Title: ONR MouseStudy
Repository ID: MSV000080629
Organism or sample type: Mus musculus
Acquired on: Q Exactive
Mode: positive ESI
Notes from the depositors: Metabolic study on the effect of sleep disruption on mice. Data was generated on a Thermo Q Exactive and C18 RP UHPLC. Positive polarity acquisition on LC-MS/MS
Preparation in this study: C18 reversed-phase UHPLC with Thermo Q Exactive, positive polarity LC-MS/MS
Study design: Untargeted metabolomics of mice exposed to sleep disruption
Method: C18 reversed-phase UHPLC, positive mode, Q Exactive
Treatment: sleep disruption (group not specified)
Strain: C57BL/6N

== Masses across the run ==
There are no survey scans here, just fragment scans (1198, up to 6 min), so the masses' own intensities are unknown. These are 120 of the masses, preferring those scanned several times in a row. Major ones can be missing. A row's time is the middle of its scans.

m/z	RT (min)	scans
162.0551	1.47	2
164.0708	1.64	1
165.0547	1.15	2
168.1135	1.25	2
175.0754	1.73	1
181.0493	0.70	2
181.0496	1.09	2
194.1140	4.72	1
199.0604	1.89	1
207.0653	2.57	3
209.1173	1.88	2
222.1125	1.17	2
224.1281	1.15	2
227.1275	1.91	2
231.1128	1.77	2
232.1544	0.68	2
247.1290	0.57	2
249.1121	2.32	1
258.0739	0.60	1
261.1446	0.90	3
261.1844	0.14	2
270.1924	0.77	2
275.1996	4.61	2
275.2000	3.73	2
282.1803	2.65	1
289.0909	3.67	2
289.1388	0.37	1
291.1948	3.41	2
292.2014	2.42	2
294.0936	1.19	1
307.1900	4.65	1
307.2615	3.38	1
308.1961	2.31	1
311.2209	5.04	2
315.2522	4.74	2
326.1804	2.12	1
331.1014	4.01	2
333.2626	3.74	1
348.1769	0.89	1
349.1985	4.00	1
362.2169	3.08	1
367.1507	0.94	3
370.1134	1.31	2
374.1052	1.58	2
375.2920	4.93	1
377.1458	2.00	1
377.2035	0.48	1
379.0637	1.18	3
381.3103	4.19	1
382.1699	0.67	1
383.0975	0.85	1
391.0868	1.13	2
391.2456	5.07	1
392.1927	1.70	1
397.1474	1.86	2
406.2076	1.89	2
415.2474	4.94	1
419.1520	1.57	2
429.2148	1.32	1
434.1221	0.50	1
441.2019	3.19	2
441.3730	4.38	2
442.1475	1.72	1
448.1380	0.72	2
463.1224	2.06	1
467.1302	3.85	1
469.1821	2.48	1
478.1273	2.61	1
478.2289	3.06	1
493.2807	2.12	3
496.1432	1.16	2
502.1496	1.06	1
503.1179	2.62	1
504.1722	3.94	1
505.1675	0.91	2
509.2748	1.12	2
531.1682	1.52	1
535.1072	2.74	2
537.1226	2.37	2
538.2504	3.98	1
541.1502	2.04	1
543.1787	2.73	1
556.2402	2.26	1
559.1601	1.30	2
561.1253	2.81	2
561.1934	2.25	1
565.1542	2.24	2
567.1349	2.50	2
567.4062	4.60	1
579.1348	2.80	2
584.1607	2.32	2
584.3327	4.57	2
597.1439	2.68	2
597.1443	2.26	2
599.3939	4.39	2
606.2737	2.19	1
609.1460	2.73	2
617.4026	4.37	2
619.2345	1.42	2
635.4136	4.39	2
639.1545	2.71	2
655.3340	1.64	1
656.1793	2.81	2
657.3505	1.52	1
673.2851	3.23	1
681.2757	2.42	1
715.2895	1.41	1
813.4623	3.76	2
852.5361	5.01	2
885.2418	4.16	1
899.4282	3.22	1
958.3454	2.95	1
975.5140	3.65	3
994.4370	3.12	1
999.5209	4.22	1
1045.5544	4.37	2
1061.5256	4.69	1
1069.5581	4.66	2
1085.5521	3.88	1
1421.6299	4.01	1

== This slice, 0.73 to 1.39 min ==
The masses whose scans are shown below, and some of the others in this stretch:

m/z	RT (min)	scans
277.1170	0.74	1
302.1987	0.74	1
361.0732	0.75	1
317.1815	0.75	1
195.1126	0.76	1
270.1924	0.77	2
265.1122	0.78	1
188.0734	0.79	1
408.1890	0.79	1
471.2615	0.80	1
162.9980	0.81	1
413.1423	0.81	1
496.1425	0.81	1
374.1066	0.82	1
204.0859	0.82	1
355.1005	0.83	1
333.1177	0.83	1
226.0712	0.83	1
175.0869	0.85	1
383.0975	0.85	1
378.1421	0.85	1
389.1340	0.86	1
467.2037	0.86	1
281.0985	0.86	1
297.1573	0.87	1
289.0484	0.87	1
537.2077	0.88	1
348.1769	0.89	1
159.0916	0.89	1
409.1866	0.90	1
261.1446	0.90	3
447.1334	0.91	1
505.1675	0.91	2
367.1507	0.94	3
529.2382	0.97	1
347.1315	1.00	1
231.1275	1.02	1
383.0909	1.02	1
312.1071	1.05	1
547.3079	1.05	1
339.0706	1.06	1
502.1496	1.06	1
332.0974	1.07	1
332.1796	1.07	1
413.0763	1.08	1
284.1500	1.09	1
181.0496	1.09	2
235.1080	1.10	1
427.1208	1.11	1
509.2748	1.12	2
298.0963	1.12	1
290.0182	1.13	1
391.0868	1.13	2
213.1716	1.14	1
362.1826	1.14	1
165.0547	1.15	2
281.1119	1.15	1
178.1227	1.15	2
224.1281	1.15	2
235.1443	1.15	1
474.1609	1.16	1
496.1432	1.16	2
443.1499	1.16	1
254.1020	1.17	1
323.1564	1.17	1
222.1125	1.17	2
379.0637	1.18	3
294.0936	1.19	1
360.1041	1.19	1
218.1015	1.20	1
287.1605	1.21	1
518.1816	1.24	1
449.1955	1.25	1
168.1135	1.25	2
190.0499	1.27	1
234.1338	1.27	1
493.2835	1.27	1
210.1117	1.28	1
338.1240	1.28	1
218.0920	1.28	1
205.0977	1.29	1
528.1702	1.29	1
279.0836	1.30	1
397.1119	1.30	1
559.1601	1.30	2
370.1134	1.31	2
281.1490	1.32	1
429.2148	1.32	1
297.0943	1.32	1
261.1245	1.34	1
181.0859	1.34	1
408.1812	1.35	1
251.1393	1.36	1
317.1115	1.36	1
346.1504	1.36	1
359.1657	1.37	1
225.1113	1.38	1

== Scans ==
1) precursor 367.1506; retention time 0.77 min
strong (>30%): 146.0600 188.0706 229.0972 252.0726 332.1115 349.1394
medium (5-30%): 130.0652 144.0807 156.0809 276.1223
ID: Ion formula C17H23N2O7+; adduct and structure open.
Assigned peaks: 349.1394 C17H21N2O6+ loss of H2O; 332.1115 C17H18NO6+ loss of H2O + NH3; 276.1223 C15H18NO4+ loss of C2H5NO3; 229.0972 C13H13N2O2+; 188.0706 C11H10NO2+; 156.0809 C11H10N+; 146.0600 C9H8NO+; 144.0807 C10H10N+; 130.0652 C9H8N+

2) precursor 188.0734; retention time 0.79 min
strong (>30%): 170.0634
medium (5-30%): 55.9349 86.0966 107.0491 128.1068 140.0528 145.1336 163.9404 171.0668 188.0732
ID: Likely formula C8H13NO2S ([M+H]+, ion C8H14NO2S+).
Assigned peaks: 188.0732 C8H14NO2S+ (precursor); 170.0634 C8H12NOS+ loss of H2O; 140.0528 C7H10NS+ loss of CH4O2; 128.1068 C7H14NO+ loss of COS; 107.0491 C7H7O+; 86.0966 C5H12N+

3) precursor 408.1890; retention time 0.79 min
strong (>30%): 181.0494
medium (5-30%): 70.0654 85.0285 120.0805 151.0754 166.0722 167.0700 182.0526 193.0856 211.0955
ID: By mass alone: 120.0805 C8H10N+, 85.0285 C4H5O2+, 70.0654 C4H8N+. Formula: undetermined. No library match.

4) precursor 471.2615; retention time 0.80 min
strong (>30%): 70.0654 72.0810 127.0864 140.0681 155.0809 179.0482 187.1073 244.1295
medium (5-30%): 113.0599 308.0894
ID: By mass alone: 113.0599 C6H9O2+, 72.0810 C4H10N+, 70.0654 C4H8N+. Often a marker: 70.0654 (proline immonium); isomers are possible. Formula: undetermined. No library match.

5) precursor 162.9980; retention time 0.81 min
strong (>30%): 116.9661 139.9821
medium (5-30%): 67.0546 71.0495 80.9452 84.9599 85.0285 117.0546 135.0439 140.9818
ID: Likely inorganic or metal-containing ion. This scan alone may not settle the call.

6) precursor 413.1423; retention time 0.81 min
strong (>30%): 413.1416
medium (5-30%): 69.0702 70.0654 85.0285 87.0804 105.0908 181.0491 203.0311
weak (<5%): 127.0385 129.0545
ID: By mass alone: 105.0908 C5H13O2+, 87.0804 C5H11O+, 85.0285 C4H5O2+, 70.0654 C4H8N+, 69.0702 C5H9+. Often a marker: 70.0654 (proline immonium); isomers are possible. Candidate ion formulas, none certain: C13H26N4O9P+, score 0.09. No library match.

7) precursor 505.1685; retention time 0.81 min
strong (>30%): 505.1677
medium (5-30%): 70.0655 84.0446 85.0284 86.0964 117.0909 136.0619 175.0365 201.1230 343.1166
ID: Mass differences fit C6H10O5 to 343.1166. By mass alone: 86.0964 C5H12N+, 85.0284 C4H5O2+, 84.0446 C4H6NO+, 70.0655 C4H8N+. Often a marker: 86.0964 (leucine or isoleucine immonium), 84.0446 (glutamate or glutamine fragment), 70.0655 (proline immonium); isomers are possible. Formula: undetermined. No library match.

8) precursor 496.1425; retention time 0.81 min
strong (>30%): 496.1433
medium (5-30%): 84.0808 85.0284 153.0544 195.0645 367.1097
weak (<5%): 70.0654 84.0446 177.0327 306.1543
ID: Likely formula C20H27NO12 ([M+Na]+, ion C20H27NNaO12+). This ion alone may not settle the call.
Assigned peaks: 496.1433 C20H27NNaO12+ (precursor); 306.1543 C13H24NO7+; 195.0645 C10H11O4+; 153.0544 C8H9O3+; 85.0284 C4H5O2+; 84.0808 C5H10N+; 84.0446 C4H6NO+; 70.0654 C4H8N+

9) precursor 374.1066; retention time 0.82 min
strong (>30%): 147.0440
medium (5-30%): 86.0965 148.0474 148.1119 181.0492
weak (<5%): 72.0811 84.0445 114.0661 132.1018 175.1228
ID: Best ion formula, uncertain: C15H20NO10+.
Assigned peaks: 181.0492 C9H9O4+; 147.0440 C9H7O2+

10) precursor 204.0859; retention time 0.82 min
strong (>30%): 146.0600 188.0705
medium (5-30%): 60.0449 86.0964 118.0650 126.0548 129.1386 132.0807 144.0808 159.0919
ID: Ion formula C8H14NO5+; adduct and structure open. This scan alone may not settle the call. Some main peaks are unassigned, so the spectrum may be mixed.

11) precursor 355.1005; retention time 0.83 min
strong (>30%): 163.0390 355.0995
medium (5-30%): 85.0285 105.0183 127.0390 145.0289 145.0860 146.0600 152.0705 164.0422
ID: Tentatively Chlorogenic Acid, O=C(C=Cc1ccc(O)c(O)c1)OC1CC(O)(C(=O)O)CC(O)C1O or a related isomer (C16H18O9, [M+H]+). Likely class: Cinnamic acids and derivatives.
Ranked candidates for C16H18O9 [M+H]+: 43% Chlorogenic Acid, O=C(C=Cc1ccc(O)c(O)c1)OC1CC(O)(C(=O)O)CC(O)C1O; 22% 1-Caffeoylquinic acid, O=C(C=Cc1ccc(O)c(O)c1)OC1(C(=O)O)CC(O)C(O)C(O)C1; 9% Cryptochlorogenic acid, O=C(C=Cc1ccc(O)c(O)c1)OC1C(O)CC(O)(C(=O)O)CC1O; 4% O=C(C=Cc1ccc(O)c(O)c1)C1C(O)C(O)C(O)CC1(O)C(=O)O; 4% O=COC1(O)CC(O)C(O)C(OC(=O)C=Cc2ccc(O)c(O)c2)C1; 18% other
Assigned peaks: 355.0995 C16H19O9+ (precursor); 163.0390 C9H7O3+; 145.0860 C7H13O3+; 145.0289 C9H5O2+; 105.0183 C3H5O4+; 85.0285 C4H5O2+

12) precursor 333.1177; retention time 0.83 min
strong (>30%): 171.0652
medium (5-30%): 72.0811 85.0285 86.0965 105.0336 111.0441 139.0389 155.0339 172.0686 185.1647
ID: Mass differences fit C6H10O5 to 171.0652. By mass alone: 139.0389 C7H7O3+, 111.0441 C6H7O2+, 86.0965 C5H12N+, 85.0285 C4H5O2+, 72.0811 C4H10N+. Often a marker: 86.0965 (leucine or isoleucine immonium); isomers are possible. Formula: undetermined. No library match.

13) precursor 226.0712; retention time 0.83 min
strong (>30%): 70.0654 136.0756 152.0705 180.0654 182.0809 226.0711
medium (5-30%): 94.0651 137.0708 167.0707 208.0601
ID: Likely formula C10H11NO5 ([M+H]+, ion C10H12NO5+). This scan alone may not settle the call.
Assigned peaks: 226.0711 C10H12NO5+ (precursor); 208.0601 C10H10NO4+ loss of H2O; 182.0809 C9H12NO3+ loss of CO2; 180.0654 C9H10NO3+ loss of CH2O2; 167.0707 C9H11O3+ loss of CHNO2; 152.0705 C8H10NO2+ loss of C2H2O3; 136.0756 C8H10NO+ loss of C2H2O4; 94.0651 C6H8N+; 70.0654 C4H8N+

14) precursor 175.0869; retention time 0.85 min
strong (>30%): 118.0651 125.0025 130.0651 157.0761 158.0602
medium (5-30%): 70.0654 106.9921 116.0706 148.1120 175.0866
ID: [M+H]+ of C10H10N2O; best candidate, uncertain: 2-amino-1-(1H-indol-3-yl)ethanone, NCC(=O)c1c[nH]c2ccccc12.
Ranked candidates for C10H10N2O [M+H]+: 61% 2-amino-1-(1H-indol-3-yl)ethanone, NCC(=O)c1c[nH]c2ccccc12; 39% other
Assigned peaks: 175.0866 C10H11N2O+ (precursor); 158.0602 C10H8NO+ loss of NH3; 157.0761 C10H9N2+ loss of H2O; 130.0651 C9H8N+ loss of CH3NO; 118.0651 C8H8N+ loss of C2H3NO; 70.0654 C4H8N+

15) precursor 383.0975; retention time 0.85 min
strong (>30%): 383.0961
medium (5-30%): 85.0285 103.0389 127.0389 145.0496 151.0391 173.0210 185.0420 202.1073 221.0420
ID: By mass alone: 103.0389 C4H7O3+, 85.0285 C4H5O2+. Formula: undetermined. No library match.

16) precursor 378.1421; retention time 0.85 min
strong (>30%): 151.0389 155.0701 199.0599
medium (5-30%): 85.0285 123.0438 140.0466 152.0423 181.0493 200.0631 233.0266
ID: By mass alone: 85.0285 C4H5O2+. Candidate ion formulas, none certain: C14H25N3O7P+, score 0.21. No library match.

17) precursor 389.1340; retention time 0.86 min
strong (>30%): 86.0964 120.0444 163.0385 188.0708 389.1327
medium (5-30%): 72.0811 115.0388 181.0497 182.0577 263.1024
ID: Likely formula C17H22N2O7 ([M+Na]+, ion C17H22N2NaO7+). This ion alone may not settle the call.
Assigned peaks: 389.1327 C17H22N2NaO7+ (precursor); 263.1024 C13H15N2O4+; 188.0708 C11H10NO2+; 182.0577 C10H9NNaO+; 181.0497 C9H9O4+; 163.0385 C9H7O3+; 120.0444 C7H6NO+; 115.0388 C5H7O3+; 86.0964 C5H12N+; 72.0811 C4H10N+

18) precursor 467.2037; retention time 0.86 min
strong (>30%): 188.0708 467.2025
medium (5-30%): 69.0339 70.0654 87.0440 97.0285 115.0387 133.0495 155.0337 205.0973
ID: By mass alone: 115.0387 C5H7O3+, 97.0285 C5H5O2+, 87.0440 C4H7O2+, 70.0654 C4H8N+, 69.0339 C4H5O+. Often a marker: 70.0654 (proline immonium); isomers are possible. Formula: undetermined. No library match.

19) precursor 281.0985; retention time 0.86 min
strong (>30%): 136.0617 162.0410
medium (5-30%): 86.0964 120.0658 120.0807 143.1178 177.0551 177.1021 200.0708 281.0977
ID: Likely 3-hydroxy-2-(7H-purin-6-ylcarbamoylamino)butanoic acid, CC(O)C(NC(=O)Nc1ncnc2nc[nH]c12)C(=O)O (C10H12N6O4, [M+H]+).
Ranked candidates for C10H12N6O4 [M+H]+: 72% 3-hydroxy-2-(7H-purin-6-ylcarbamoylamino)butanoic acid, CC(O)C(NC(=O)Nc1ncnc2nc[nH]c12)C(=O)O; 28% other
Assigned peaks: 281.0977 C10H13N6O4+ (precursor); 162.0410 C6H4N5O+ from *C(=O)Nc1ncnc2nc[nH]c12; 136.0617 C5H6N5+ protonated adenine; 120.0658 C4H10NO3+ from *NC(C(=O)O)C(C)O

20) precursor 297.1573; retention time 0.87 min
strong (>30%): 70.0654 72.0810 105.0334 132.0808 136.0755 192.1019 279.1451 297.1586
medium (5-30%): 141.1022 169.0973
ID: By mass alone: 169.0973 C8H13N2O2+, 141.1022 C7H13N2O+, 132.0808 C9H10N+, 72.0810 C4H10N+, 70.0654 C4H8N+. Often a marker: 70.0654 (proline immonium); isomers are possible. Candidate ion formulas, none certain: C16H22N2NaO2+, score 0.10. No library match.

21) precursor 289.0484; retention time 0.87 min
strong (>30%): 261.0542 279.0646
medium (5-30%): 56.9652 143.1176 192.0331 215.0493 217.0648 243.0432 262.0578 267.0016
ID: Mass differences fit CO to 261.0542. Formula: undetermined. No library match.

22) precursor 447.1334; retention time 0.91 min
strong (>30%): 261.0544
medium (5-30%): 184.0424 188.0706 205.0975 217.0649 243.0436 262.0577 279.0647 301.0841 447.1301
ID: Candidate ion formulas, none certain: C20H23N4O6S+, score 0.76. Top candidate: [M+H]+ of C20H22N4O6S. Assuming C20H23N4O6S+: assigned ions: 301.0841 C12H17N2O5S+, 205.0975 C11H13N2O2+, 188.0706 C11H10NO2+, 184.0424 C8H10NO2S+. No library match.

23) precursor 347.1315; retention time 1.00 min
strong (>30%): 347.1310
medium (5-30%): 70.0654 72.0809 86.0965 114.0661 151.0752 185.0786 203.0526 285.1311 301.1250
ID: Mass differences fit C6H10O5 to 185.0786. By mass alone: 114.0661 C4H8N3O+, 86.0965 C5H12N+, 72.0809 C4H10N+, 70.0654 C4H8N+. Often a marker: 86.0965 (leucine or isoleucine immonium), 70.0654 (proline immonium); isomers are possible. Formula: undetermined. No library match.

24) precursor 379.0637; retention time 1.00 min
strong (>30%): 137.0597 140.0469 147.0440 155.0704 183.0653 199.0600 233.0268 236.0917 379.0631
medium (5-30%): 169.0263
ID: Likely Coumaroyl + C6H9O8, O=C(C=Cc1ccc(O)cc1)OC(C(=O)O)C(O)C(O)C(O)C(=O)O (C15H16O10, [M+Na]+).
Ranked candidates for C15H16O10 [M+Na]+: 76% Coumaroyl + C6H9O8, O=C(C=Cc1ccc(O)cc1)OC(C(=O)O)C(O)C(O)C(O)C(=O)O; 24% other
Assigned peaks: 379.0631 C15H16NaO10+ (precursor); 233.0268 C6H10NaO8+; 199.0600 C9H11O5+; 183.0653 C9H11O4+; 169.0263 C9H6NaO2+; 155.0704 C8H11O3+; 147.0440 C9H7O2+ coumaroyl acylium; 140.0469 C7H8O3+•; 137.0597 C8H9O2+

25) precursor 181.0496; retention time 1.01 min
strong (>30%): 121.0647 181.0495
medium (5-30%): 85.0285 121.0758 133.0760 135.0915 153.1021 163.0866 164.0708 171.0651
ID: By mass alone: 85.0285 C4H5O2+. Formula: undetermined. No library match.

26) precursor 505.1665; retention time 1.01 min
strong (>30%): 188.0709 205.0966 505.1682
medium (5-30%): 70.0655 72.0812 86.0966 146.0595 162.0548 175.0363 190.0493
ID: By mass alone: 86.0966 C5H12N+, 72.0812 C4H10N+, 70.0655 C4H8N+. Often a marker: 70.0655 (proline immonium); isomers are possible. Formula: undetermined. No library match.

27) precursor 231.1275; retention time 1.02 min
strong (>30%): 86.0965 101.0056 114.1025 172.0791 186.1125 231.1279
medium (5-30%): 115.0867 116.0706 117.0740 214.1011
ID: Best ion formula, uncertain: C9H19N4OS+. This spectrum alone may not be enough to confirm it.
Ranked candidates for C9H18N4OS [M+H]+: 12% CSC=CC(=O)NCCCCNC(=N)N (in silico); 3% CSC=CC(=O)NC(=N)NCCCCN (in silico); 85% other
Assigned peaks: 231.1279 C9H19N4OS+ (precursor); 214.1011 C9H16N3OS+ loss of NH3; 172.0791 C8H14NOS+ loss of CH5N3; 117.0740 C6H13S+; 115.0867 C5H11N2O+; 114.1025 C5H12N3+; 101.0056 C4H5OS+; 86.0965 C5H12N+

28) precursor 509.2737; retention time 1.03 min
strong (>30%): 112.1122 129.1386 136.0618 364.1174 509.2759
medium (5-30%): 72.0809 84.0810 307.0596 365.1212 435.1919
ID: Best ion formula, uncertain: C28H37N4O5+. This scan alone may not settle the call.
Assigned peaks: 509.2759 C28H37N4O5+ (precursor); 435.1919 C25H27N2O5+ loss of C3H10N2; 364.1174 C21H18NO5+; 307.0596 C18H11O5+; 129.1386 C7H17N2+; 112.1122 C7H14N+; 84.0810 C5H10N+; 72.0809 C4H10N+

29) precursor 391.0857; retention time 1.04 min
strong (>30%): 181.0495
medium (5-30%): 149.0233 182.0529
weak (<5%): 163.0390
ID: Likely formula C15H18O12 ([M+H]+, ion C15H19O12+).
Ranked candidates for C15H18O12 [M+H]+: 16% COc1cc(C(=O)OC(C(=O)O)C(O)C(O)C(O)C(=O)O)cc(OC)c1O (in silico); 4% COc1cc(C(=O)O)cc(OC)c1OC(=O)C(O)C(O)C(O)C(O)C(=O)O (in silico); 3% COC(=O)C(O)C(O)C(O)C(OC(=O)c1c(C)cc(O)c(O)c1O)C(=O)O; 77% other
Assigned peaks: 181.0495 C9H9O4+; 163.0390 C9H7O3+; 149.0233 C8H5O3+

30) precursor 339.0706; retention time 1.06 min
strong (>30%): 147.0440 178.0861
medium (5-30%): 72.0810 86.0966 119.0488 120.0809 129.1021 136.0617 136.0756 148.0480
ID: By mass alone: 136.0617 C5H6N5+, 120.0809 C8H10N+, 86.0966 C5H12N+, 72.0810 C4H10N+. Formula: undetermined. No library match.

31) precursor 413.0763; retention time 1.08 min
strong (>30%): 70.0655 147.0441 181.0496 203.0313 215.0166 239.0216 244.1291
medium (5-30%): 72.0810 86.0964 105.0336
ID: By mass alone: 86.0964 C5H12N+, 72.0810 C4H10N+, 70.0655 C4H8N+. Often a marker: 86.0964 (leucine or isoleucine immonium), 70.0655 (proline immonium); isomers are possible. Formula: undetermined. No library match.

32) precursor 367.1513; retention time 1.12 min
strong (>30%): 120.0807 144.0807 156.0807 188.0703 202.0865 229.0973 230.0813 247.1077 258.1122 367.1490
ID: This mass peaks at the same time as that of scan 17, and the two masses fit one molecule, C17H22N2O7, as [M+Na]+ there and [M+H]+ here. Going by this scan only: By mass alone: 156.0807 C11H10N+, 144.0807 C10H10N+, 120.0807 C8H10N+. Often a marker: 120.0807 (phenylalanine immonium); isomers are possible. Candidate ion formulas, none certain: C17H23N2O7+, score 0.37. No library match.

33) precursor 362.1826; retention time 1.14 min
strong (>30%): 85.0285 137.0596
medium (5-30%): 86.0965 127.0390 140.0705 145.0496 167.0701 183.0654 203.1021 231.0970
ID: By mass alone: 86.0965 C5H12N+, 85.0285 C4H5O2+. Often a marker: 86.0965 (leucine or isoleucine immonium); isomers are possible. Formula: undetermined. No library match.

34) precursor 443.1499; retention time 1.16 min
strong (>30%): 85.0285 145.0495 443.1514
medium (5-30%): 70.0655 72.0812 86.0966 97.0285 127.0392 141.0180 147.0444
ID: By mass alone: 97.0285 C5H5O2+, 86.0966 C5H12N+, 85.0285 C4H5O2+, 72.0812 C4H10N+, 70.0655 C4H8N+. Often a marker: 86.0966 (leucine or isoleucine immonium), 70.0655 (proline immonium); isomers are possible. Formula: undetermined. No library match.

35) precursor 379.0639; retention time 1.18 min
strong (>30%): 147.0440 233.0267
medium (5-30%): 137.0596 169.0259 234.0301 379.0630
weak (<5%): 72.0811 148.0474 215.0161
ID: [M+Na]+ of C15H16O10; best candidate, uncertain: Coumaroyl + C6H9O8, O=C(C=Cc1ccc(O)cc1)OC(C(=O)O)C(O)C(O)C(O)C(=O)O.
Ranked candidates for C15H16O10 [M+Na]+: 65% Coumaroyl + C6H9O8, O=C(C=Cc1ccc(O)cc1)OC(C(=O)O)C(O)C(O)C(O)C(=O)O; 35% other
Assigned peaks: 379.0630 C15H16NaO10+ (precursor); 233.0267 C6H10NaO8+; 215.0161 C6H8NaO7+; 169.0259 C9H6NaO2+; 147.0440 C9H7O2+; 137.0596 C8H9O2+

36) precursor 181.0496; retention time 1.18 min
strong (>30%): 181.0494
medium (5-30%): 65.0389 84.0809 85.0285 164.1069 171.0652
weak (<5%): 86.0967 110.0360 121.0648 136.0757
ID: By mass alone: 121.0648 C8H9O+, 85.0285 C4H5O2+, 65.0389 C5H5+. Formula: undetermined. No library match.

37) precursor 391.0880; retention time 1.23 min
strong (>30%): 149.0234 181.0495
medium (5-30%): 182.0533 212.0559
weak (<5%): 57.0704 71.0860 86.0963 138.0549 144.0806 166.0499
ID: Likely formula C15H18O12 ([M+H]+, ion C15H19O12+).
Ranked candidates for C15H18O12 [M+H]+: 16% COc1cc(C(=O)OC(C(=O)O)C(O)C(O)C(O)C(=O)O)cc(OC)c1O (in silico); 4% COc1cc(C(=O)O)cc(OC)c1OC(=O)C(O)C(O)C(O)C(O)C(=O)O (in silico); 3% COC(=O)C(O)C(O)C(O)C(OC(=O)c1c(C)cc(O)c(O)c1O)C(=O)O; 77% other
Assigned peaks: 181.0495 C9H9O4+; 149.0234 C8H5O3+; 71.0860 C5H11+

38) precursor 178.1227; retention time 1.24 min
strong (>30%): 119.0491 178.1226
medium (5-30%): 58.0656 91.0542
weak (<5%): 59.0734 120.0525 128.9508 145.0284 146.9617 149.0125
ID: Ion formula C11H16NO+; adduct and structure open. This scan alone may not settle the call.
Ranked candidates for C11H16NO [M]+: 34% (2-formylphenyl)methyl-trimethylazanium, C[N+](C)(C)Cc1ccccc1C=O; 17% (3-formylphenyl)methyl-trimethylazanium, C[N+](C)(C)Cc1cccc(C=O)c1; 7% trimethyl(phenacyl)azanium, C[N+](C)(C)CC(=O)c1ccccc1; 5% (4-formylphenyl)methyl-trimethylazanium, C[N+](C)(C)Cc1ccc(C=O)cc1; 37% other
Assigned peaks: 178.1226 C11H16NO+ (precursor); 119.0491 C8H7O+ loss of C3H9N; 91.0542 C7H7+ loss of C4H9NO; 58.0656 C3H8N+

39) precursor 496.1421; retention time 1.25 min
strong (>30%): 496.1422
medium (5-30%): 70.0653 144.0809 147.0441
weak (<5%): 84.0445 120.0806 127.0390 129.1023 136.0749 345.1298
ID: By mass alone: 144.0809 C10H10N+, 129.1023 C6H13N2O+, 120.0806 C8H10N+, 84.0445 C4H6NO+, 70.0653 C4H8N+. Often a marker: 120.0806 (phenylalanine immonium), 84.0445 (glutamate or glutamine fragment), 70.0653 (proline immonium); isomers are possible. Formula: undetermined. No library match.

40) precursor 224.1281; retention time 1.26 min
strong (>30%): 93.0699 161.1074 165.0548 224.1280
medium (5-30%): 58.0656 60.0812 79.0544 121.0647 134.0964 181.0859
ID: Ion formula C12H18NO3+; adduct and structure open. This scan alone may not settle the call.
Assigned peaks: 224.1280 C12H18NO3+ (precursor); 181.0859 C10H13O3+ loss of C2H5N; 165.0548 C9H9O3+ loss of C3H9N; 134.0964 C9H12N+ loss of C3H6O3; 121.0647 C8H9O+; 93.0699 C7H9+; 79.0544 C6H7+; 60.0812 C3H10N+; 58.0656 C3H8N+

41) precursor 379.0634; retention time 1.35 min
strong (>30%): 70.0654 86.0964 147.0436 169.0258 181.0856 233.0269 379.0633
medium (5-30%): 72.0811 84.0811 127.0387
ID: By mass alone: 86.0964 C5H12N+, 84.0811 C5H10N+, 72.0811 C4H10N+, 70.0654 C4H8N+. Often a marker: 86.0964 (leucine or isoleucine immonium), 84.0811 (lysine or pipecolate immonium), 70.0654 (proline immonium); isomers are possible. Formula: undetermined. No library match.

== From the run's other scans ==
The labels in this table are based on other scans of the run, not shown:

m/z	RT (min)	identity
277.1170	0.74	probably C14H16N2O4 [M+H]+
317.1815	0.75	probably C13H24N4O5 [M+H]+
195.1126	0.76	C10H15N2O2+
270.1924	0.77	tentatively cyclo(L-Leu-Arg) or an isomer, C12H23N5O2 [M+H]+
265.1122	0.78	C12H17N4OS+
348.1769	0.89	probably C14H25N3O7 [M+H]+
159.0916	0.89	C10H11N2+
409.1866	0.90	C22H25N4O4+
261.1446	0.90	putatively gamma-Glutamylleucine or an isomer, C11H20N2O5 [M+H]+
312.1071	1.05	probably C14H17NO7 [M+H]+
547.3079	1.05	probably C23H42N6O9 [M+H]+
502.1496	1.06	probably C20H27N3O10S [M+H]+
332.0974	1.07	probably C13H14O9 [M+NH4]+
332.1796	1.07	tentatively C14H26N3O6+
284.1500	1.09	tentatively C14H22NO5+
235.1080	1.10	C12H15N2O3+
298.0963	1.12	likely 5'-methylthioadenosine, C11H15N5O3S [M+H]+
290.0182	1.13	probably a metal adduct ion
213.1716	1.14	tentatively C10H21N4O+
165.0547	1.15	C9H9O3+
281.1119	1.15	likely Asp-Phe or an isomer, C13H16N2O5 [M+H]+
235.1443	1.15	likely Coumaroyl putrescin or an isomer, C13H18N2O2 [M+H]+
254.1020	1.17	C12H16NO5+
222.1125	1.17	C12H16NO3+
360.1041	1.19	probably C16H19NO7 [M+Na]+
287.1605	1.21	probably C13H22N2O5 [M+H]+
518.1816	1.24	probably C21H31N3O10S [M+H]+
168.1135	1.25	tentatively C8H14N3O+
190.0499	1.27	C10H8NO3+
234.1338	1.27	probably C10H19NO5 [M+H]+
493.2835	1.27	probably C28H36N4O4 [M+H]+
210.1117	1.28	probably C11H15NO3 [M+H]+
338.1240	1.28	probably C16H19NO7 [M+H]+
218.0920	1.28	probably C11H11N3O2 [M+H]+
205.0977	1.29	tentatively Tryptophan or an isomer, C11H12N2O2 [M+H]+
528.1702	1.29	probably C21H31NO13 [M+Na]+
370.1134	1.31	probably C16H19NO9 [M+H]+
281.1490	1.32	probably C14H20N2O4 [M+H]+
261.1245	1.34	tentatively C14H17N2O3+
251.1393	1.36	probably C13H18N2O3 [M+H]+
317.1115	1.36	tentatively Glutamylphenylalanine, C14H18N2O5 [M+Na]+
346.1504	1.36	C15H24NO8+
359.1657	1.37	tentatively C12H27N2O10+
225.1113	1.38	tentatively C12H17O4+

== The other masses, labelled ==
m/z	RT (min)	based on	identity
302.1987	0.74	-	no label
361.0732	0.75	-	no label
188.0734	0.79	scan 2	probably C8H13NO2S [M+H]+
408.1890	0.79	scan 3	no label
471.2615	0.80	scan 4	no label
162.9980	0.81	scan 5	probably an inorganic or metal-containing ion
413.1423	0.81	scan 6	no label
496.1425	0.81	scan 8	probably C20H27NO12 [M+Na]+
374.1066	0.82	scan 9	tentatively C15H20NO10+
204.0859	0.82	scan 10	probably C8H14NO5+ (the spectrum may be mixed)
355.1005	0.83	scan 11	tentatively Chlorogenic Acid or an isomer, C16H18O9 [M+H]+
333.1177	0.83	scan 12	no label
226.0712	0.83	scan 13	probably C10H11NO5 [M+H]+
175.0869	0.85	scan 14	tentatively 2-amino-1-(1H-indol-3-yl)ethanone, C10H10N2O [M+H]+
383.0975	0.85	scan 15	no label
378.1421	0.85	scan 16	no label
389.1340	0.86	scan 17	probably C17H22N2O7 [M+Na]+
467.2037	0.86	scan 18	no label
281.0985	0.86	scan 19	likely 3-hydroxy-2-(7H-purin-6-ylcarbamoylamino)butanoic acid, C10H12N6O4 [M+H]+
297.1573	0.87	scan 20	no label
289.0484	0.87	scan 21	no label
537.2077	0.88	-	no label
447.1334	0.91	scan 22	no label
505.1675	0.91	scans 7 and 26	no label
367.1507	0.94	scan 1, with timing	probably [M+H]+ of the molecule that gives 389.1340 (C17H22N2O7)
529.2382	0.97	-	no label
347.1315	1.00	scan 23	no label
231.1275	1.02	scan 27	tentatively C9H19N4OS+
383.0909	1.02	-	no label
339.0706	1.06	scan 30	no label
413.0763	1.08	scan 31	no label
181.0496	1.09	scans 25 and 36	no label
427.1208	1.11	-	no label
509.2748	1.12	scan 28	tentatively C28H37N4O5+
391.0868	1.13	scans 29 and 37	probably C15H18O12 [M+H]+
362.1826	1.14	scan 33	no label
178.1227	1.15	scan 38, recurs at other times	probably C11H16NO+ (perhaps background, or a peak's tail)
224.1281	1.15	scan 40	probably C12H18NO3+
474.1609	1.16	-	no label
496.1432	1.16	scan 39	no label
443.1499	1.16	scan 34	no label
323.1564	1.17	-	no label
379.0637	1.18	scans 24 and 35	likely Coumaroyl + C6H9O8, C15H16O10 [M+Na]+
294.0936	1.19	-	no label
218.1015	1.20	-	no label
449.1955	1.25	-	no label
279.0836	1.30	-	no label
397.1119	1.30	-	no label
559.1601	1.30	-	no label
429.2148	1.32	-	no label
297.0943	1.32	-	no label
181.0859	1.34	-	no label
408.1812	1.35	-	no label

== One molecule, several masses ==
- At 0.86 min, 2 masses probably come from one molecule, C17H22N2O7: 389.1340 [M+Na]+ and 367.1507 [M+H]+.